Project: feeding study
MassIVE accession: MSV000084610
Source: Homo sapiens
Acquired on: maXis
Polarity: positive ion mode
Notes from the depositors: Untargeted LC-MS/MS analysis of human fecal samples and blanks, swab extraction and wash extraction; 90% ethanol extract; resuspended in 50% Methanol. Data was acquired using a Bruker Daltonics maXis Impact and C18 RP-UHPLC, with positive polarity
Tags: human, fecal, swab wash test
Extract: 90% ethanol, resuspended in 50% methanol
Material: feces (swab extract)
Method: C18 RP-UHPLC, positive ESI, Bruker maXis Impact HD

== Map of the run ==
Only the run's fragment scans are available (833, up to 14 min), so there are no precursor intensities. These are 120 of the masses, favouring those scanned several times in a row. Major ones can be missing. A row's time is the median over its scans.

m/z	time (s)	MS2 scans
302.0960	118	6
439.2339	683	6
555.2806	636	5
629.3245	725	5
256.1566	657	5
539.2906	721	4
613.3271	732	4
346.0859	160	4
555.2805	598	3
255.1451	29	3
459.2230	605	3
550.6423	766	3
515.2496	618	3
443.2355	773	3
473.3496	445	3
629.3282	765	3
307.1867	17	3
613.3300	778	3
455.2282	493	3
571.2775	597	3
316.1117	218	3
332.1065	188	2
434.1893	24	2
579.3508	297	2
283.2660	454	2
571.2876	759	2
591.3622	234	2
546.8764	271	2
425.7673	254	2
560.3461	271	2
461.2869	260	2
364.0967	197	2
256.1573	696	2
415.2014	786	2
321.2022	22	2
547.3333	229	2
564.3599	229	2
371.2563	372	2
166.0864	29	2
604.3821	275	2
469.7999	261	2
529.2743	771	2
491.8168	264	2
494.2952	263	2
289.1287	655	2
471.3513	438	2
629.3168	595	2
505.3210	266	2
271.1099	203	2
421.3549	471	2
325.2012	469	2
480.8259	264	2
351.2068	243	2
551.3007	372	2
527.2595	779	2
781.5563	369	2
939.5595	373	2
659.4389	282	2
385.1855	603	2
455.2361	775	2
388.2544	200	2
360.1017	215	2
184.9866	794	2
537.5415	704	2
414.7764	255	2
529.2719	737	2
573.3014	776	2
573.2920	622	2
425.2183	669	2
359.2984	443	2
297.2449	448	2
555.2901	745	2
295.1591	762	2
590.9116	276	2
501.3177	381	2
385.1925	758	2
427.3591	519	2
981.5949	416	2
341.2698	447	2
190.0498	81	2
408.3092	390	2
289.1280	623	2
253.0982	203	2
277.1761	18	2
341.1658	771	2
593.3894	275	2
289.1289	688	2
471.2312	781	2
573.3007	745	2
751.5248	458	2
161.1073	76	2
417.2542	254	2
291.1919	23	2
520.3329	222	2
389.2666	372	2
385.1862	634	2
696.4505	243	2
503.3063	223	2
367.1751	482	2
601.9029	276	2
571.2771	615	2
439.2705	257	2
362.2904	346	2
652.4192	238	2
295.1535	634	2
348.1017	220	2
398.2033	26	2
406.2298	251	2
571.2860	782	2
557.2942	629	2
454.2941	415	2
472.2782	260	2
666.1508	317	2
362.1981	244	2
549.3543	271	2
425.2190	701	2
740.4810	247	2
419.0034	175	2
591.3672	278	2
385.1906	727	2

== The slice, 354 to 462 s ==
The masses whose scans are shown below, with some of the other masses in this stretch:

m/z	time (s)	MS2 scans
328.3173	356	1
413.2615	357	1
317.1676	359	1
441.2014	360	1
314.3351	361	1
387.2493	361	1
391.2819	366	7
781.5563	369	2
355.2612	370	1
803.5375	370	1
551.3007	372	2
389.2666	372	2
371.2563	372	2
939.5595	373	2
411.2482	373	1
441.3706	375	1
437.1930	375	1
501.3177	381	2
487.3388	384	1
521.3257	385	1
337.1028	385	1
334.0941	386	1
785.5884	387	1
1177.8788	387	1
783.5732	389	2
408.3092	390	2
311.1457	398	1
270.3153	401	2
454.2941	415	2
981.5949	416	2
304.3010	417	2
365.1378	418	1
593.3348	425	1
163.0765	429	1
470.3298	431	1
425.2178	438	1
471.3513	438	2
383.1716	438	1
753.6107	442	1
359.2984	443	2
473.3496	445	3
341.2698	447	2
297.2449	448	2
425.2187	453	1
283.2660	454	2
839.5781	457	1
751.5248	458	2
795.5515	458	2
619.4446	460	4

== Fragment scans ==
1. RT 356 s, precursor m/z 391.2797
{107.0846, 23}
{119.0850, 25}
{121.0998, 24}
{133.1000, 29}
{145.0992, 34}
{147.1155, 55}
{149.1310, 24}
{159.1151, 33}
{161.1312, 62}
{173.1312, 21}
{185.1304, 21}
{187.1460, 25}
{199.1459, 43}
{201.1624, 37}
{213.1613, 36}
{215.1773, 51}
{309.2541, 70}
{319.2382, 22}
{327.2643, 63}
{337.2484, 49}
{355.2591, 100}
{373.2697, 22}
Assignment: Losses from the precursor: H2O to 373.2697, 2 H2O to 355.2591, 3 H2O to 337.2484, CH2O2 + H2O to 327.2643. No confident formula. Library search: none.

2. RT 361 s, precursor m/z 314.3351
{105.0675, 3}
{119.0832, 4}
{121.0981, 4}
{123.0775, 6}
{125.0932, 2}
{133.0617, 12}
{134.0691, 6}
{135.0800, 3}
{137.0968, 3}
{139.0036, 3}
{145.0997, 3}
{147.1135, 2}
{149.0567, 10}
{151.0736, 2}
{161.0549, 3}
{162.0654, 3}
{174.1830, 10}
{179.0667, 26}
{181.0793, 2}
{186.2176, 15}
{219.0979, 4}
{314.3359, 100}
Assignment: No confident formula. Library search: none.

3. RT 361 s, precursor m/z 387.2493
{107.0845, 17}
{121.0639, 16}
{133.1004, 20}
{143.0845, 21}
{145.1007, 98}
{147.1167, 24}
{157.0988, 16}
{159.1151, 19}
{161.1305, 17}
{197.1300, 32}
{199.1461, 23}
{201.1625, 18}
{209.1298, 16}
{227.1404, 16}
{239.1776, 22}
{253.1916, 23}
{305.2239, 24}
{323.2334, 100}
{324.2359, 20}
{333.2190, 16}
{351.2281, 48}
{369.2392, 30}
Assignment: Losses from the precursor: H2O to 369.2392, 2 H2O to 351.2281, 3 H2O to 333.2190, CH2O2 + H2O to 323.2334. Ranked ion formulas (unconfirmed): C19H35N2O6+, score 0.74. Top candidate: [M+H]+ of C19H34N2O6. If C19H35N2O6+: fragment formulas: 369.2392 C19H33N2O5+, 351.2281 C19H31N2O4+, 333.2190 C19H29N2O3+, 323.2334 C18H31N2O3+, 305.2239 C18H29N2O2+, 253.1916 C14H25N2O2+, 239.1776 C13H23N2O2+, 227.1404 C11H19N2O3+, 209.1298 C11H17N2O2+, 201.1625 C15H21+, 197.1300 C10H17N2O2+, 147.1167 C11H15+, 145.1007 C11H13+, 143.0845 C11H11+, 133.1004 C10H13+, 121.0639 C8H9O+, 107.0845 C8H11+. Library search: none.

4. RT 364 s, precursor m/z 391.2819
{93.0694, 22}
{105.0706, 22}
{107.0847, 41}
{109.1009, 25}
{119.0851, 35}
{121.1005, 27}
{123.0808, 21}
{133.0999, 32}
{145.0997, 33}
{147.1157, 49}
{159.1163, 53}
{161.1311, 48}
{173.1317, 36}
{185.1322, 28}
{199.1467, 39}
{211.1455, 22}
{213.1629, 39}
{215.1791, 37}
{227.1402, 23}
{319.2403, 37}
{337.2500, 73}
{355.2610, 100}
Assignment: Likely formula C24H38O4 ([M+H]+, ion C24H39O4+).
Peak formulas, by exact mass: 355.2610 C24H35O2+ (loss of 2 H2O); 337.2500 C24H33O+ (loss of 3 H2O); 319.2403 C24H31+; 215.1791 C16H23+ (loss of C8H16O4); 213.1629 C16H21+ (loss of C8H18O4); 199.1467 C15H19+ (loss of C9H20O4); 185.1322 C14H17+; 173.1317 C13H17+; 159.1163 C12H15+; 147.1157 C11H15+; 133.0999 C10H13+; 123.0808 C8H11O+; 121.1005 C9H13+; 119.0851 C9H11+; 109.1009 C8H13+; 107.0847 C8H11+; 105.0706 C8H9+; 93.0694 C7H9+
Possible structures (probability): CC(CCC(=O)O)C1CCC2C3CC(=O)C4CC(O)CCC4(C)C3CCC12C as [M+H]+ 0.16; 3beta,7beta-Dihydroxychol-5-en-24-oic Acid, CC(CCC(=O)O)C1CCC2C3C(O)C=C4CC(O)CCC4(C)C3CCC12C as [M+H]+ 0.06; Muricholic acid, CC(CCC(=O)O)C1CCC2C3C(O)C(O)C4CC(O)CCC4(C)C3CCC12C as [M+H-H2O]+ 0.04; 12alpha-hydroxy-3-oxo-5beta-cholan-24-oate, CC(CCC(=O)O)C1CCC2C3CCC4CC(=O)CCC4(C)C3CC(O)C12C as [M+H]+ 0.04; something else 0.70

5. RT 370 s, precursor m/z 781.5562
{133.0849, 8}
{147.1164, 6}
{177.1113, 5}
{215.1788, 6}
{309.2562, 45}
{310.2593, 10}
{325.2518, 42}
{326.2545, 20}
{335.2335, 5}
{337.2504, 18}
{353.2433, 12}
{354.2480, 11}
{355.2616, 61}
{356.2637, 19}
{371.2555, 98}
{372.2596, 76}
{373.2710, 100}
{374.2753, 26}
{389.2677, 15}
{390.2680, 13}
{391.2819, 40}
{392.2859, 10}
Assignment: Elutes with scan 4, and the two masses fit one molecule, C24H38O4, as [M+H]+ there and [2M+H]+ here. So this ion is probably C48H77O8+.
Peak formulas, by exact mass: 391.2819 C24H39O4+; 389.2677 C24H37O4+; 373.2710 C24H37O3+; 371.2555 C24H35O3+; 355.2616 C24H35O2+; 337.2504 C24H33O+; 325.2518 C23H33O+; 309.2562 C23H33+; 215.1788 C16H23+; 147.1164 C11H15+

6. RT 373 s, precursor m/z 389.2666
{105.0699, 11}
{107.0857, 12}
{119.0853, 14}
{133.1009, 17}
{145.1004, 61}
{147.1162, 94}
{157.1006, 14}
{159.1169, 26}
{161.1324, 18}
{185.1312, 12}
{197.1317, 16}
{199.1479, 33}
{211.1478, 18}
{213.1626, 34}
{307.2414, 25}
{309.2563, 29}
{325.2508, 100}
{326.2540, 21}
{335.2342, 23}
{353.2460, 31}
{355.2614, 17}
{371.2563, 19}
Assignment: Composition C24H37O4+; not identified further. Class: Steroids and steroid derivatives. This scan alone may not settle the call.
Peak formulas, by exact mass: 371.2563 C24H35O3+ (loss of H2O); 353.2460 C24H33O2+ (loss of 2 H2O); 325.2508 C23H33O+ (loss of CH2O2 + H2O); 309.2563 C23H33+ (loss of CH4O4); 307.2414 C23H31+; 213.1626 C16H21+ (loss of C8H16O4); 211.1478 C16H19+ (loss of C8H18O4); 199.1479 C15H19+ (loss of C9H18O4); 197.1317 C15H17+ (loss of C9H20O4); 185.1312 C14H17+; 161.1324 C12H17+; 159.1169 C12H15+; 157.1006 C12H13+; 147.1162 C11H15+; 145.1004 C11H13+; 133.1009 C10H13+; 119.0853 C9H11+; 107.0857 C8H11+; 105.0699 C8H9+

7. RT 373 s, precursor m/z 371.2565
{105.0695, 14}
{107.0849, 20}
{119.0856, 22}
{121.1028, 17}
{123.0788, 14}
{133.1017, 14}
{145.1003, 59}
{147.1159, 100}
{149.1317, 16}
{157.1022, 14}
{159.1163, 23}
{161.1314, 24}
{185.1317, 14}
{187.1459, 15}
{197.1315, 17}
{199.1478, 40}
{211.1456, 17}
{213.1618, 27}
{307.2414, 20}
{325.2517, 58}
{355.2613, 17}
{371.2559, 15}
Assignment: Best ion formula, uncertain: C24H35O3+. This scan alone may not settle the call.
Peak formulas, by exact mass: 371.2559 precursor; 325.2517 C23H33O+ (loss of CH2O2); 307.2414 C23H31+ (loss of CH2O2 + H2O); 199.1478 C15H19+ (loss of C9H16O3); 197.1315 C15H17+ (loss of C9H18O3); 185.1317 C14H17+ (loss of C10H18O3); 161.1314 C12H17+; 159.1163 C12H15+; 157.1022 C12H13+; 149.1317 C11H17+; 147.1159 C11H15+; 145.1003 C11H13+; 133.1017 C10H13+; 119.0856 C9H11+; 107.0849 C8H11+; 105.0695 C8H9+

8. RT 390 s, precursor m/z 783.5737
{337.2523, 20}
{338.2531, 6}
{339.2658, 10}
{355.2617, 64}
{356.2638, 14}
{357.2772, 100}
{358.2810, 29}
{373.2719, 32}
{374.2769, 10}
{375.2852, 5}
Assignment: [M+H]+ of C48H78O8; a weak lead is CC(CCC(=O)O)C1CCC2C3C(O)CC4CC(OC(=O)CCC(C)C5CCC6C7C(O)CC8CC(O)CCC8(C)C7CC(O)C56C)CCC4(C)C3CCC12C or something close to it.
Peak formulas, by exact mass: 373.2719 C24H37O3+; 357.2772 C24H37O2+; 355.2617 C24H35O2+; 339.2658 C24H35O+; 337.2523 C24H33O+
Possible structures for C48H78O8 [M+H]+ (probability): CC(CCC(=O)O)C1CCC2C3C(O)CC4CC(OC(=O)CCC(C)C5CCC6C7C(O)CC8CC(O)CCC8(C)C7CC(O)C56C)CCC4(C)C3CCC12C 0.24; CC(CCC(=O)OC1CCC2(C)C(C1)CC(O)C1C2CC(O)C2(C)C(C(C)CCC(=O)O)CCC12)C1CCC2C3CCC4CC(O)CCC4(C)C3CC(O)C12C 0.10; CC(CCC(=O)OC1CCC2(C)C(C1)CC(O)C1C2CC(O)C2(C)C(C(C)CCC(=O)O)CCC12)C1CCC2C3C(O)CC4CC(O)CCC4(C)C3CCC12C 0.07; something else 0.59

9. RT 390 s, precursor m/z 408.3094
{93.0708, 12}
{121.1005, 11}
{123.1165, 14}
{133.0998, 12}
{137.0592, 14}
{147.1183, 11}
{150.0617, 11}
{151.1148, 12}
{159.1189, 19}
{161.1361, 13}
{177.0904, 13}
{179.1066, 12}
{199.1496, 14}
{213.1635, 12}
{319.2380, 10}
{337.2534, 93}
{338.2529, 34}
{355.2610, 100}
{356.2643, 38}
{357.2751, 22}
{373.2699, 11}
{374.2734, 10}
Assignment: [M+NH4]+ of C24H38O4; a weak lead is 7alpha-hydroxy-3-oxo-5beta-cholan-24-oate, CC(CCC(=O)O)C1CCC2C3C(O)CC4CC(=O)CCC4(C)C3CCC12C or something close to it.
Peak formulas, by exact mass: 355.2610 C24H35O2+ (loss of 2 H2O + NH3); 337.2534 C24H33O+; 213.1635 C16H21+; 199.1496 C15H19+; 179.1066 C11H15O2+; 177.0904 C11H13O2+; 147.1183 C11H15+; 137.0592 C8H9O2+; 123.1165 C9H15+; 121.1005 C9H13+; 93.0708 C7H9+
Possible structures for C24H38O4 [M+NH4]+ (probability): 7alpha-hydroxy-3-oxo-5beta-cholan-24-oate, CC(CCC(=O)O)C1CCC2C3C(O)CC4CC(=O)CCC4(C)C3CCC12C 0.38; 12alpha-hydroxy-3-oxo-5beta-cholan-24-oate, CC(CCC(=O)O)C1CCC2C3CCC4CC(=O)CCC4(C)C3CC(O)C12C 0.24; 3beta-Hydroxy-11-oxo-5beta-cholan-24-oic Acid, CC(CCC(=O)O)C1CCC2C3CCC4CC(O)CCC4(C)C3C(=O)CC12C 0.06; CC(CCC(=O)O)C1CCC2C3CC(=O)C4CC(O)CCC4(C)C3CCC12C 0.05; something else 0.27

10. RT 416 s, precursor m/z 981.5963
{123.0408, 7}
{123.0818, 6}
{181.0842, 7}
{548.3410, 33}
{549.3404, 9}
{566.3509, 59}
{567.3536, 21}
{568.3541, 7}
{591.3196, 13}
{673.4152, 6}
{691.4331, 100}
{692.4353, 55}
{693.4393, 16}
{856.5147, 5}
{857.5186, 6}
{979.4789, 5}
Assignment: Best ion formula, uncertain: C46H92N2NaO14P2+. Another ion of the same compound would help confirm this.
Peak formulas, by exact mass: 181.0842 C8H14NaO3+; 123.0818 C8H11O+

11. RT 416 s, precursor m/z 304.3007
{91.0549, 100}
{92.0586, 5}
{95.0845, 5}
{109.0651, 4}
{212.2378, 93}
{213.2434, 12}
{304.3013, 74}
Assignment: Likely Benzododecinium, CCCCCCCCCCCC[N+](C)(C)Cc1ccccc1 or a close isomer (C21H38N, [M]+).
Peak formulas, by exact mass: 304.3013 precursor; 212.2378 C14H30N+ (loss of C7H8); 95.0845 C7H11+; 91.0549 C7H7+

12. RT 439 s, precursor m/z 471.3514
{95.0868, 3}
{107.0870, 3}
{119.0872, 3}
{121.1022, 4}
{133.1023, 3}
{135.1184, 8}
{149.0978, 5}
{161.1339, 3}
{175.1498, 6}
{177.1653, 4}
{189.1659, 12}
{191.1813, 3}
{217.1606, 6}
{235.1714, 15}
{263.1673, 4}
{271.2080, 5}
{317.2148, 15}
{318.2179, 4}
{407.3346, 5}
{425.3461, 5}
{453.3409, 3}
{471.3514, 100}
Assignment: Best ion formula, uncertain: C30H47O4+. This scan alone may not settle the call.

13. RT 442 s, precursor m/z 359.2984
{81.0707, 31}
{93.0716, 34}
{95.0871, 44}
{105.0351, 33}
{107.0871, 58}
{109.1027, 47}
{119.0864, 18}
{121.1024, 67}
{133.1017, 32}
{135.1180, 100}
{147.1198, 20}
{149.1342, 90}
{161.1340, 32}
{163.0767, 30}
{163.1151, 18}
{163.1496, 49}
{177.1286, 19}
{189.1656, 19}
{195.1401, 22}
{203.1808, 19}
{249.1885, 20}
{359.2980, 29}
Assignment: By mass alone: 163.1496 C12H19+, 135.1180 C10H15+, 133.1017 C10H13+, 121.1024 C9H13+, 119.0864 C9H11+, 81.0707 C6H9+. No confident formula. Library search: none.

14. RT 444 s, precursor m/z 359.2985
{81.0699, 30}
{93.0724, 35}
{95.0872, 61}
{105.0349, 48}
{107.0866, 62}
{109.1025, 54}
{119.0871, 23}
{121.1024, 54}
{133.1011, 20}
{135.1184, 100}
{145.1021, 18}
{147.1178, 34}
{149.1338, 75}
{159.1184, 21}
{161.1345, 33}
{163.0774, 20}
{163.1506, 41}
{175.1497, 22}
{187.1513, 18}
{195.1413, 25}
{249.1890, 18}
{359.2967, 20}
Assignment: Composition C24H39O2+; not identified further.
Peak formulas, by exact mass: 359.2967 precursor; 175.1497 C13H19+ (loss of C11H20O2); 149.1338 C11H17+; 147.1178 C11H15+; 145.1021 C11H13+; 133.1011 C10H13+; 121.1024 C9H13+; 109.1025 C8H13+; 107.0866 C8H11+; 105.0349 C7H5O+; 81.0699 C6H9+

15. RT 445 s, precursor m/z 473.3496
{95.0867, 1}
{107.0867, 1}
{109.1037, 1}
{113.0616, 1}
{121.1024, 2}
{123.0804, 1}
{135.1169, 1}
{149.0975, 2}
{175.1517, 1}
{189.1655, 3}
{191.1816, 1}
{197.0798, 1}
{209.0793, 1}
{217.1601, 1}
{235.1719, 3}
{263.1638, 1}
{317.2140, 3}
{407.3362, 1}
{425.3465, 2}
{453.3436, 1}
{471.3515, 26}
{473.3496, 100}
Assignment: By mass alone: 149.0975 C10H13O+, 121.1024 C9H13+. No confident formula. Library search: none.

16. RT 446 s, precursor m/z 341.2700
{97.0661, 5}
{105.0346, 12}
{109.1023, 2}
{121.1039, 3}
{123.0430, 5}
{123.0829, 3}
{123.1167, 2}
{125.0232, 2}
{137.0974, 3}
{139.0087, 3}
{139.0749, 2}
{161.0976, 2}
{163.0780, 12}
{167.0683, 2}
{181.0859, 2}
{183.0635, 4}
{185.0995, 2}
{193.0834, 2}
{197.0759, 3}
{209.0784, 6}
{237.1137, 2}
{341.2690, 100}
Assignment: Best ion formula, uncertain: C20H37O4+. This scan alone may not settle the call.

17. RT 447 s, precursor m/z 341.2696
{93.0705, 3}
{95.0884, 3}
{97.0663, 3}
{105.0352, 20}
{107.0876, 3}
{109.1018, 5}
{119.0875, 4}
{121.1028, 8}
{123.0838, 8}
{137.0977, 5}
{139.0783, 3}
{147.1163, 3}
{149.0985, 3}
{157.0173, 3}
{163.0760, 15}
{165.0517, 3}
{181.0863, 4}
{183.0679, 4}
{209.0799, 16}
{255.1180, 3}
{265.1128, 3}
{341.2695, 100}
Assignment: Best ion formula, uncertain: C20H37O4+. This scan alone may not settle the call.

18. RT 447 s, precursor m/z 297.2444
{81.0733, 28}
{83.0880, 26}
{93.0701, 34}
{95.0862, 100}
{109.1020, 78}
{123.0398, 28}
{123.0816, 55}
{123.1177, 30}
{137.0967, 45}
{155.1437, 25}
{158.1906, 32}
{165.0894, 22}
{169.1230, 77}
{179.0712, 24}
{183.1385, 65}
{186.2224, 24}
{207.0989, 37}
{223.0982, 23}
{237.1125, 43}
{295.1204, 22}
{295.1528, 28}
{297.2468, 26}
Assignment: Best ion formula, uncertain: C18H33O3+.
Peak formulas, by exact mass: 183.1385 C11H19O2+ (loss of C7H14O); 169.1230 C10H17O2+ (loss of C8H16O); 155.1437 C10H19O+ (loss of C8H14O2); 137.0967 C9H13O+ (loss of C9H20O2); 123.1177 C9H15+ (loss of C9H18O3); 123.0816 C8H11O+ (loss of C10H22O2); 109.1020 C8H13+ (loss of C10H20O3); 95.0862 C7H11+; 93.0701 C7H9+

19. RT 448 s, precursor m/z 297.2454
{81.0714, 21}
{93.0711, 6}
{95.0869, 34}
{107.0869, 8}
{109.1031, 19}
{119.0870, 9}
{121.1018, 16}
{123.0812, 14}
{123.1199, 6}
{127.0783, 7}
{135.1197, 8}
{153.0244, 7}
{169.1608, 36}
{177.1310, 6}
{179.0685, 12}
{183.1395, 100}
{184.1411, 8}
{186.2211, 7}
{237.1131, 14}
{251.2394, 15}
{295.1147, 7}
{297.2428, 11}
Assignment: Best ion formula, uncertain: C18H33O3+.
Peak formulas, by exact mass: 297.2428 precursor; 183.1395 C11H19O2+ (loss of C7H14O); 123.0812 C8H11O+ (loss of C10H22O2); 121.1018 C9H13+ (loss of C9H20O3); 107.0869 C8H11+ (loss of C10H22O3); 95.0869 C7H11+; 93.0711 C7H9+

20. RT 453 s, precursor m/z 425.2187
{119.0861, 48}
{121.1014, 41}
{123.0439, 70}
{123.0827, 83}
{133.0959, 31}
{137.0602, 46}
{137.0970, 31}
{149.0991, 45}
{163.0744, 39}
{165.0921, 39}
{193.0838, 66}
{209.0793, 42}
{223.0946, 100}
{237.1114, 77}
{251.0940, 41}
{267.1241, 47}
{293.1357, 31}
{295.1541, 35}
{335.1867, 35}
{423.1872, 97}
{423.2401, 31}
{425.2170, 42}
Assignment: By mass alone: 137.0970 C9H13O+, 121.1014 C9H13+, 119.0861 C9H11+. No confident formula. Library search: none.

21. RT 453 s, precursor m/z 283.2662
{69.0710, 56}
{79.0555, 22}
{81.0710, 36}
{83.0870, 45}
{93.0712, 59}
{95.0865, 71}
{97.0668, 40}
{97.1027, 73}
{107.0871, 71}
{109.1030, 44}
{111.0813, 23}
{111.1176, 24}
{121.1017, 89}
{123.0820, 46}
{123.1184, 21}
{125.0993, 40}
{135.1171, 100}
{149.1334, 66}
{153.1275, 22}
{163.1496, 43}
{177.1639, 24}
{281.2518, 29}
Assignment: Likely formula C18H34O2 ([M+H]+, ion C18H35O2+).
Peak formulas, by exact mass: 153.1275 C10H17O+ (loss of C8H18O); 149.1334 C11H17+; 135.1171 C10H15+; 121.1017 C9H13+; 111.1176 C8H15+ (loss of C10H20O2); 111.0813 C7H11O+ (loss of C11H24O); 95.0865 C7H11+ (loss of C11H24O2); 93.0712 C7H9+; 81.0710 C6H9+; 79.0555 C6H7+; 69.0710 C5H9+

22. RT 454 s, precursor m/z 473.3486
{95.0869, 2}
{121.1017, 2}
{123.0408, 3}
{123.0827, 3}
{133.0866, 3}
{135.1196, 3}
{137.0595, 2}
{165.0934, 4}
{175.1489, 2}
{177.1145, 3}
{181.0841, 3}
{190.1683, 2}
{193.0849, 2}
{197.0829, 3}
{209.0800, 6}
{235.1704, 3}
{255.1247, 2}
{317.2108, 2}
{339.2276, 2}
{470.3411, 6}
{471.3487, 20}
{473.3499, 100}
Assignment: By mass alone: 121.1017 C9H13+, 95.0869 C7H11+. No confident formula. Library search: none.

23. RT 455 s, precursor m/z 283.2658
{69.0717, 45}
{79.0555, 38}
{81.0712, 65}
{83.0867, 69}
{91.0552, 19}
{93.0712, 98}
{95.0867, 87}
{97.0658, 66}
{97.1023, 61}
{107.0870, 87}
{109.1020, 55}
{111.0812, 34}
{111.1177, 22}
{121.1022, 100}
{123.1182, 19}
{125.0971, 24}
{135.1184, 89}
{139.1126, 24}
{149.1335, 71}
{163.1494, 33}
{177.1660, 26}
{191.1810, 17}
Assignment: Likely formula C18H34O2 ([M+H]+, ion C18H35O2+). Class: Fatty Acyls.
Peak formulas, by exact mass: 149.1335 C11H17+; 139.1126 C9H15O+ (loss of C9H20O); 125.0971 C8H13O+ (loss of C10H22O); 123.1182 C9H15+ (loss of C9H20O2); 121.1022 C9H13+; 111.1177 C8H15+ (loss of C10H20O2); 111.0812 C7H11O+ (loss of C11H24O); 109.1020 C8H13+ (loss of C10H22O2); 107.0870 C8H11+; 97.1023 C7H13+ (loss of C11H22O2); 97.0658 C6H9O+ (loss of C12H26O); 95.0867 C7H11+ (loss of C11H24O2); 93.0712 C7H9+; 91.0552 C7H7+; 83.0867 C6H11+; 81.0712 C6H9+; 79.0555 C6H7+

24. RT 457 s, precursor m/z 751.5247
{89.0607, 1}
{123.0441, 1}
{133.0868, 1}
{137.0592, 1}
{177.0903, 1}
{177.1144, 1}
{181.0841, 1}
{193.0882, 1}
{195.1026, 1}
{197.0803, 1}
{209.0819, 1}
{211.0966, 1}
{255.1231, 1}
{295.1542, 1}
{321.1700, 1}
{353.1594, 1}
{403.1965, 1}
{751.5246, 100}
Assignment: Best ion formula, uncertain: C37H76NaO13+. Another ion of the same compound would help confirm this.
Peak formulas, by exact mass: 751.5246 precursor; 255.1231 C13H19O5+; 211.0966 C11H15O4+; 209.0819 C11H13O4+; 195.1026 C11H15O3+; 177.0903 C11H13O2+; 137.0592 C8H9O2+; 133.0868 C6H13O3+; 123.0441 C7H7O2+; 89.0607 C4H9O2+

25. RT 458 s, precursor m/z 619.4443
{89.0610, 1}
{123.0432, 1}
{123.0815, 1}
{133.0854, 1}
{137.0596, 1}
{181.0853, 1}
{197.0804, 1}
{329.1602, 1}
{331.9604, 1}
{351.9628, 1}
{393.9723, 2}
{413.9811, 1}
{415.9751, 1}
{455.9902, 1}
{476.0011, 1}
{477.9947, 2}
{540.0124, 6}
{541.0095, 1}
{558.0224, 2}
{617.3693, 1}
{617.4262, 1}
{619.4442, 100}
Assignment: By mass alone: 123.0815 C8H11O+, 89.0610 C4H9O2+. No confident formula. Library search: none.

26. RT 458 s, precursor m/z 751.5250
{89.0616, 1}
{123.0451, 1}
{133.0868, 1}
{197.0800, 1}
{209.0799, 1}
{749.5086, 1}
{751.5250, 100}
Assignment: Best ion formula, uncertain: C37H76NaO13+. Another ion of the same compound would help confirm this.
Peak formulas, by exact mass: 751.5250 precursor; 133.0868 C6H13O3+; 123.0451 C7H7O2+

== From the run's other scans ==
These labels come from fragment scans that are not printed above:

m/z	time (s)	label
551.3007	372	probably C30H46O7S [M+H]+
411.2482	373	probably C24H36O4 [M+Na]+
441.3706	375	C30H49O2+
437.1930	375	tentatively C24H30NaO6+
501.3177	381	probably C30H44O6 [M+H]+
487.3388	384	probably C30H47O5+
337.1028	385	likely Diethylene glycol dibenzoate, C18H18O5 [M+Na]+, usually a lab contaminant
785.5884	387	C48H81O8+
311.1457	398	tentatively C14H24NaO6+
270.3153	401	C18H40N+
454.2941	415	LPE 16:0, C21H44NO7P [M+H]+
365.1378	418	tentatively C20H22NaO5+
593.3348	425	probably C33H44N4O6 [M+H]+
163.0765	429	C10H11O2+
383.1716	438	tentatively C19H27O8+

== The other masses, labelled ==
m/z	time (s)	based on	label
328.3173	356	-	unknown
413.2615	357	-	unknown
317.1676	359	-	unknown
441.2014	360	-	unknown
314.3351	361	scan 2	unknown
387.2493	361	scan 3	unknown
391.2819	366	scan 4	probably C24H38O4 [M+H]+
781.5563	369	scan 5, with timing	probably [2M+H]+ of the molecule that gives 391.2819 (C24H38O4)
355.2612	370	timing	probably [M+H-2H2O]+ of the molecule that gives 391.2819 (C24H38O4)
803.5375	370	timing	probably [2M+Na]+ of the molecule that gives 391.2819 (C24H38O4)
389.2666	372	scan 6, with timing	probably [M+H]+ of the molecule that gives 411.2482 (C24H36O4)
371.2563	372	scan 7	tentatively C24H35O3+
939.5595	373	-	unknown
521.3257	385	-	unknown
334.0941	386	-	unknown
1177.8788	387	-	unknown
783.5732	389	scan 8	tentatively CC(CCC(=O)O)C1CCC2C3C(O)CC4CC(OC(=O)CCC(C)C5CCC6C7C(O)CC8CC(O)CCC8(C)C7CC(O)C56C)CCC4(C)C3CCC12C or an isomer, C48H78O8 [M+H]+
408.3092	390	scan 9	tentatively 7alpha-hydroxy-3-oxo-5beta-cholan-24-oate or an isomer, C24H38O4 [M+NH4]+
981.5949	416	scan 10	tentatively C46H92N2NaO14P2+
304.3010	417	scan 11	likely Benzododecinium or an isomer, C21H38N [M]+, usually a lab contaminant
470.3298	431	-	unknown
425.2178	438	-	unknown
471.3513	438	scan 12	tentatively C30H47O4+
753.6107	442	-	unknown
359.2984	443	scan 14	C24H39O2+
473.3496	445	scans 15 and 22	unknown
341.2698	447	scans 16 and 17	tentatively C20H37O4+
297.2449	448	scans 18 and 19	tentatively C18H33O3+
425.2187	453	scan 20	unknown
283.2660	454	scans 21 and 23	probably C18H34O2 [M+H]+
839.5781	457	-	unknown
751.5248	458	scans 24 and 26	tentatively C37H76NaO13+
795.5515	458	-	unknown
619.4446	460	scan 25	unknown

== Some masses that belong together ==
- At 366 s, 4 masses probably come from one molecule, C24H38O4: 391.2819 [M+H]+, 355.2612 [M+H-2H2O]+, 781.5563 [2M+H]+ and 803.5375 [2M+Na]+.
- At 373 s, 2 masses probably come from one molecule, C24H36O4: 411.2482 [M+Na]+ and 389.2666 [M+H]+.